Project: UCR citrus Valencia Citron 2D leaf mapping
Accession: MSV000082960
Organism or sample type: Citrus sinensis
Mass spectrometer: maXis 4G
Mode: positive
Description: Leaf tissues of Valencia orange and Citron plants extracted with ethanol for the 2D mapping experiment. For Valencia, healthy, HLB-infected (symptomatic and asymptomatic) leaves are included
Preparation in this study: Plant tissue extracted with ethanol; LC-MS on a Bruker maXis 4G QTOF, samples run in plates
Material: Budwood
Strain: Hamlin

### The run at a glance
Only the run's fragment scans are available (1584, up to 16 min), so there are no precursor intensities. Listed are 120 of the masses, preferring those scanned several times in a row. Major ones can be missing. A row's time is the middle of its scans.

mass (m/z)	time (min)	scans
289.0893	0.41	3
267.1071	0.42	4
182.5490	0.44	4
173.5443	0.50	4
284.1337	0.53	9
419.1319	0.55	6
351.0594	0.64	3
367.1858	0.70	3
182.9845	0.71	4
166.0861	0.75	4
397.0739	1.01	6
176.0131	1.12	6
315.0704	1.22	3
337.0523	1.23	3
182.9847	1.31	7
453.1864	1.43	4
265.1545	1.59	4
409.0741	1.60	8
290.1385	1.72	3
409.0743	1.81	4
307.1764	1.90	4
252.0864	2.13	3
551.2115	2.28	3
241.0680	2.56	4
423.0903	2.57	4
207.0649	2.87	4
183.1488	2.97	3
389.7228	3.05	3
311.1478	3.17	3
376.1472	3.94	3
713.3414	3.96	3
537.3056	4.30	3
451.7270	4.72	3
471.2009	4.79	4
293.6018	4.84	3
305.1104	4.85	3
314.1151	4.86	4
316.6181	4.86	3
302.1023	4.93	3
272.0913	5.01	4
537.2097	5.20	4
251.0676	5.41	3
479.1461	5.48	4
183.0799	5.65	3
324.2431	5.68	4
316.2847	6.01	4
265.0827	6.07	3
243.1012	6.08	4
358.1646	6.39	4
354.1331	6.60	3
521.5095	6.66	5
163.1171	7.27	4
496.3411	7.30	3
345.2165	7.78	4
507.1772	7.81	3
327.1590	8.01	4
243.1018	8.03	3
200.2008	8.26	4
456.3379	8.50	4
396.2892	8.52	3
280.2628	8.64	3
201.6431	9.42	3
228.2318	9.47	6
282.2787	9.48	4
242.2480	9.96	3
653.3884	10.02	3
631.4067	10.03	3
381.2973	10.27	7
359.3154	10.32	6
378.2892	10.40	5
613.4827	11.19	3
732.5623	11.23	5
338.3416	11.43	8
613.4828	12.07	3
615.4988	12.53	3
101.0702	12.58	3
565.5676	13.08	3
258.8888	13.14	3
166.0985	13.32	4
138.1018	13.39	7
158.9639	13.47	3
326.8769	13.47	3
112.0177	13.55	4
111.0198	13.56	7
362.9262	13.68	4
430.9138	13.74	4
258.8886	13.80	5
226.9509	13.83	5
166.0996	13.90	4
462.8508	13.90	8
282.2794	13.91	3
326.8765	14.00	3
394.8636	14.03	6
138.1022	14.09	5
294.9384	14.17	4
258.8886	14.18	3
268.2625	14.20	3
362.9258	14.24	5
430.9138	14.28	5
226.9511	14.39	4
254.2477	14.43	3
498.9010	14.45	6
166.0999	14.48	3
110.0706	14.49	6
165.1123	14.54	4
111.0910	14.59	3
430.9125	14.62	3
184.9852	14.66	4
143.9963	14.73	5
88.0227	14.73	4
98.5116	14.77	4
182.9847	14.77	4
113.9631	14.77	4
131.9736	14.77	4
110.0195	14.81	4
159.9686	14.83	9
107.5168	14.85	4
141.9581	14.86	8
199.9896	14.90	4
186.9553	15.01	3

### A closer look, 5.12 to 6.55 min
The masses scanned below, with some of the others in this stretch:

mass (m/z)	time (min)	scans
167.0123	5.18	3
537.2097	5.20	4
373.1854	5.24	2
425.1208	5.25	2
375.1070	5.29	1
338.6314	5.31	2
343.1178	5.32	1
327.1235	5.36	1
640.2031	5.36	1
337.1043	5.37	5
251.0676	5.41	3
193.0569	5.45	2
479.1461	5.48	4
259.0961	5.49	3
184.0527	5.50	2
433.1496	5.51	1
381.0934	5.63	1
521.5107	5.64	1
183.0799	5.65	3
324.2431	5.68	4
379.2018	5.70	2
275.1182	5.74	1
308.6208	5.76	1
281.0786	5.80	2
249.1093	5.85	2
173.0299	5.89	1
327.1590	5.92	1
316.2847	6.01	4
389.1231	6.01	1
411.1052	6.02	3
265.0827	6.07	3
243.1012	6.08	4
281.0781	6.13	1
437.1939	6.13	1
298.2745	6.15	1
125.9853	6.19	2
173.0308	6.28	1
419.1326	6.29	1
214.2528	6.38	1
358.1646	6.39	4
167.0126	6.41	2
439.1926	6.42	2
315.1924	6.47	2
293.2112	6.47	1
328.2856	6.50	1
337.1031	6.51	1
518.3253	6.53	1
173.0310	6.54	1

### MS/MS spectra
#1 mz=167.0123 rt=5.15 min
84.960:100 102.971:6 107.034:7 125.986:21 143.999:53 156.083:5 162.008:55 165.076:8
Likely inorganic or metal-containing ion. Estimated probability 0.80.

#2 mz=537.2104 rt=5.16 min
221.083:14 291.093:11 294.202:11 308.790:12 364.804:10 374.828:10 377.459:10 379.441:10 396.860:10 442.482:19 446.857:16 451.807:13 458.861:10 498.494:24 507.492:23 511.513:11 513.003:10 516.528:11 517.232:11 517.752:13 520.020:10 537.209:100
Tentative composition C30H33O9+. This scan alone may not settle the call. Much of the strong signal is not assigned to this ion.

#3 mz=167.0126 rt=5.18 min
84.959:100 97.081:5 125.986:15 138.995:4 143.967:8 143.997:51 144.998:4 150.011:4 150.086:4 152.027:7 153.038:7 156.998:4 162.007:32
Likely calcium adduct ion: CaC5H7N2O2+. Estimated probability 0.86.

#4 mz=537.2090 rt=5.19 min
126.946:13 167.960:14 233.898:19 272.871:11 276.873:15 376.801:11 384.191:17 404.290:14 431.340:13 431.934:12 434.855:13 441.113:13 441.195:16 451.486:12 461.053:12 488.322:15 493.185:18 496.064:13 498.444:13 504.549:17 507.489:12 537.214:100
Tentative composition C30H33O9+. This scan alone may not settle the call. Much of the strong signal is not assigned to this ion.

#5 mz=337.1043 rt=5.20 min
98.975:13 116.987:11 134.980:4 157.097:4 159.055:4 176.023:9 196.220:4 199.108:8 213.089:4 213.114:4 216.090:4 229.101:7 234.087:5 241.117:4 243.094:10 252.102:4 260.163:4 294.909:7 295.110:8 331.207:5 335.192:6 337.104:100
Tentative composition C18H18NaO5+. Another ion of the same compound would help confirm this.

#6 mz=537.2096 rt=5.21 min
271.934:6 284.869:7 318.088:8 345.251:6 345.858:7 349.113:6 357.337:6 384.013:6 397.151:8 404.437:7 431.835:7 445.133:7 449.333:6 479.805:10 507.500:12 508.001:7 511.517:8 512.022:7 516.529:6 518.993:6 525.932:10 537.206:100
Tentative composition C30H33O9+. This scan alone may not settle the call.

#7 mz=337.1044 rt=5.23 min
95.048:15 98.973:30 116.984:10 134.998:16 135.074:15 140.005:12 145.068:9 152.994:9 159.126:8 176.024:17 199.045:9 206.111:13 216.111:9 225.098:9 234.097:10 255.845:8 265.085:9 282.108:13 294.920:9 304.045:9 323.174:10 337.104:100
Tentative composition C18H18NaO5+. Another ion of the same compound would help confirm this.

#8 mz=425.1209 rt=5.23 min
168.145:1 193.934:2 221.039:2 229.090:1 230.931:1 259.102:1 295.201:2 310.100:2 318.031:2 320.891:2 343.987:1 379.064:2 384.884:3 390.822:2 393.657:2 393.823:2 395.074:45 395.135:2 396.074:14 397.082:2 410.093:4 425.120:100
Likely formula C21H22O8 ([M+Na]+, ion C21H22NaO8+). This scan alone may not settle the call. Estimated probability 0.83.
Annotated peaks:
  395.074 C19H16NaO8+ (C2H6 lost)
  425.120 C21H22NaO8+ precursor

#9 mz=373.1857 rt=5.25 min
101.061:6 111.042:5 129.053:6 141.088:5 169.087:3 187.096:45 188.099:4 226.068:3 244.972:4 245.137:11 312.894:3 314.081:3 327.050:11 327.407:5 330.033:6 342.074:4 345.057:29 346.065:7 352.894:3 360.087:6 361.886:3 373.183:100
The ion is C18H29O8+. This scan alone may not settle the call.

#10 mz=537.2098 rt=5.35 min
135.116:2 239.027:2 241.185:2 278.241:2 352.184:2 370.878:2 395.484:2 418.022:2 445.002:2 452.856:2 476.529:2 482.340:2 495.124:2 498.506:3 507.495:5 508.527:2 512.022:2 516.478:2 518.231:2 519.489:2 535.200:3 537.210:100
The ion is C30H33O9+. This scan alone may not settle the call.

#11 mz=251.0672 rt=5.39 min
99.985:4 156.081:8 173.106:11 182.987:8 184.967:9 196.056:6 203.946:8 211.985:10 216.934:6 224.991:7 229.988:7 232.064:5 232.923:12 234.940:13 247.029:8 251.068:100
The ion is C14H12NaO3+. Another ion of the same compound would help confirm this.

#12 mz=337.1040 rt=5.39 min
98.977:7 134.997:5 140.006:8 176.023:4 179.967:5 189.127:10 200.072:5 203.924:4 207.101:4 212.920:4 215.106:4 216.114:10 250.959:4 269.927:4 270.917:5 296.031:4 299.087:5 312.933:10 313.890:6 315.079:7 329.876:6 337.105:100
Tentative composition C18H18NaO5+. Another ion of the same compound would help confirm this.

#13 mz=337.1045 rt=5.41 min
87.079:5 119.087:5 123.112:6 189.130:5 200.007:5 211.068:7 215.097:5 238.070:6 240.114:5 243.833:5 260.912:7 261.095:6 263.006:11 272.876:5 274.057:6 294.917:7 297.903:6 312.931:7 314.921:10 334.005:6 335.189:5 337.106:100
The ion is C18H18NaO5+. Another ion of the same compound would help confirm this.

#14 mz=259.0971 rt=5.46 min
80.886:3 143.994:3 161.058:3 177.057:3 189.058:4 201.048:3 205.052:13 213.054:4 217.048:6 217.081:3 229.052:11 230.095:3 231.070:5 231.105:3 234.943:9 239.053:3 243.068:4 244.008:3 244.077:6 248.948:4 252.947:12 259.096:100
Tentative composition C15H15O4+.

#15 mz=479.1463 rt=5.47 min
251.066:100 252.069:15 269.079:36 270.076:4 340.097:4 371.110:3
The ion is C28H24NaO6+. This scan alone may not settle the call. Estimated probability 0.97.
Annotated peaks:
  251.066 C14H12NaO3+

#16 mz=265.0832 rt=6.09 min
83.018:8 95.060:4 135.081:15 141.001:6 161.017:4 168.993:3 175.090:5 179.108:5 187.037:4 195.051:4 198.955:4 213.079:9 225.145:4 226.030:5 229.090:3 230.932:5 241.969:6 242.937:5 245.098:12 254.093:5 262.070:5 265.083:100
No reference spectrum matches. No confident formula. Mass differences fit C6H6 to 187.037. Small ions: 95.060 C5H7N2+.

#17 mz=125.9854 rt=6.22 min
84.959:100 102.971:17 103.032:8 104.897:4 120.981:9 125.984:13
Likely calcium adduct ion: CaC3H4NO2+. Estimated probability 0.65.

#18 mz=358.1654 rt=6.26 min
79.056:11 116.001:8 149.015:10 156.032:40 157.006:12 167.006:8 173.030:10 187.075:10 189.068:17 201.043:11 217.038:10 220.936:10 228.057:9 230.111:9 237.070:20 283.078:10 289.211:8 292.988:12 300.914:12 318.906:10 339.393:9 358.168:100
Tentative composition C20H24NO5+. This scan alone may not settle the call.

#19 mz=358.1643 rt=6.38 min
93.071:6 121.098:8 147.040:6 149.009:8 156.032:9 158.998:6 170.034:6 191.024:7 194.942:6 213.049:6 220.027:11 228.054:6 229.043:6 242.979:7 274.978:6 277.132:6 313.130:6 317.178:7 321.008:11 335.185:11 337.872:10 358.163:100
Tentative composition C20H24NO5+. This scan alone may not settle the call.

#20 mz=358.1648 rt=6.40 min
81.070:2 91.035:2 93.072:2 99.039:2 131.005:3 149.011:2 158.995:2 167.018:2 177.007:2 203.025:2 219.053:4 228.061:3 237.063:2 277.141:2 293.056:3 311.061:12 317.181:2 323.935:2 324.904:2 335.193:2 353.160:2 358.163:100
Tentative composition C20H24NO5+. This scan alone may not settle the call.

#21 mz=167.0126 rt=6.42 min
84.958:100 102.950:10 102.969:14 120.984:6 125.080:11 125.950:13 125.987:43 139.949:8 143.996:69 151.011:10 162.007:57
Likely inorganic or metal-containing ion. Estimated probability 0.80.

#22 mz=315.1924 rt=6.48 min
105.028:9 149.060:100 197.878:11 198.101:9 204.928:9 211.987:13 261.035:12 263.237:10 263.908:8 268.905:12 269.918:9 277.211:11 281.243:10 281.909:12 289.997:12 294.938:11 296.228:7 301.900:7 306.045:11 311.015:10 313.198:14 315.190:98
Tentative composition C18H28NaO3+. Another ion of the same compound would help confirm this.

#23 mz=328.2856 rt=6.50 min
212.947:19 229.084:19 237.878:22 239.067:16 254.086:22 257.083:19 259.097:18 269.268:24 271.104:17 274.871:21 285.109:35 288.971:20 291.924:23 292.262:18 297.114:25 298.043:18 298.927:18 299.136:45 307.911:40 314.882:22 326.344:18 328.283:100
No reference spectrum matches. No confident formula. Mass differences fit 2 H2O to 292.262.

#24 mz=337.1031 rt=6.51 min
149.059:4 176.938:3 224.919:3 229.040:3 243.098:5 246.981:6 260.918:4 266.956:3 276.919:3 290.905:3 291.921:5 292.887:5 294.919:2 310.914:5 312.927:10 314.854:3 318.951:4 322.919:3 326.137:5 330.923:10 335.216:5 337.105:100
Tentative composition C18H18NaO5+. This scan alone may not settle the call.

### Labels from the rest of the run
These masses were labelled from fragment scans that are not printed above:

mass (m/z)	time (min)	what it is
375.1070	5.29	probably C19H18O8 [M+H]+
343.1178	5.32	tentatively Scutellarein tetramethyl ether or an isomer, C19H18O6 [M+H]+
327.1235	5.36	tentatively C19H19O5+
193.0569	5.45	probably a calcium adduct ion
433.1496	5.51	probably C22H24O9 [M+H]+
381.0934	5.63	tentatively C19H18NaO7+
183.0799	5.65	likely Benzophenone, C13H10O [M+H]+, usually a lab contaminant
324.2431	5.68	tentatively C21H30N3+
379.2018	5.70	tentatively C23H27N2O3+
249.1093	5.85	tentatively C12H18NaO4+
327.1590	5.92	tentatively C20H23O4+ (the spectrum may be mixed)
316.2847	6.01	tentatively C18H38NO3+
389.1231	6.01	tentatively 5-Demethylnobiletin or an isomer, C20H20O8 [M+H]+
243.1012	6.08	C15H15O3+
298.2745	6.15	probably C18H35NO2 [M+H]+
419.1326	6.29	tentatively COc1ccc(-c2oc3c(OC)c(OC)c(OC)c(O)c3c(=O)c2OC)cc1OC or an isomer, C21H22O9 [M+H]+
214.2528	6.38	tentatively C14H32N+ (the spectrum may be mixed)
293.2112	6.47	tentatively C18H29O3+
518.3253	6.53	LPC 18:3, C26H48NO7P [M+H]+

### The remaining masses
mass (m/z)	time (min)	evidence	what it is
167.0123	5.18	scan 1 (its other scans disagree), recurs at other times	probably an inorganic or metal-containing ion (perhaps background, or a peak's tail)
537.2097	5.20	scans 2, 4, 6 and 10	tentatively C30H33O9+ (the spectrum may be mixed)
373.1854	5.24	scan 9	probably C18H29O8+
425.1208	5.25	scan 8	probably C21H22O8 [M+Na]+
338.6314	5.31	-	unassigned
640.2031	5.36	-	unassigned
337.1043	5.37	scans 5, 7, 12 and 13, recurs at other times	tentatively C18H18NaO5+ (perhaps background, or a peak's tail)
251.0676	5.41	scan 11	probably C14H12NaO3+
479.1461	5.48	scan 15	probably C28H24NaO6+
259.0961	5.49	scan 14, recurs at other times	tentatively C15H15O4+ (perhaps background, or a peak's tail)
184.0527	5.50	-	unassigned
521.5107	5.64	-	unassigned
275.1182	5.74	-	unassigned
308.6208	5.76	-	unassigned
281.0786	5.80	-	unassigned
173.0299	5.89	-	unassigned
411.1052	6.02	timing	probably [M+Na]+ of the molecule that gives 389.1231 (tentatively 5-Demethylnobiletin or an isomer)
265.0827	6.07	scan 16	unassigned
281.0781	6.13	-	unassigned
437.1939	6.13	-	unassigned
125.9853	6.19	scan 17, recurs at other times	probably a calcium adduct ion (perhaps background, or a peak's tail)
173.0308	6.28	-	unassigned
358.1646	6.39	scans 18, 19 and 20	tentatively C20H24NO5+
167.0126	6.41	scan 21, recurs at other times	probably an inorganic or metal-containing ion (perhaps background, or a peak's tail)
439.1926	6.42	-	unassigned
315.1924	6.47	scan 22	tentatively C18H28NaO3+
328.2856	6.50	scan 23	unassigned
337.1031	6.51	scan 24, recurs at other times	tentatively C18H18NaO5+ (perhaps background, or a peak's tail)
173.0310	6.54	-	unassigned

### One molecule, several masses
- At 6.01 min, 2 masses probably come from one molecule, tentatively 5-Demethylnobiletin or an isomer (C20H20O8): 389.1231 [M+H]+ and 411.1052 [M+Na]+.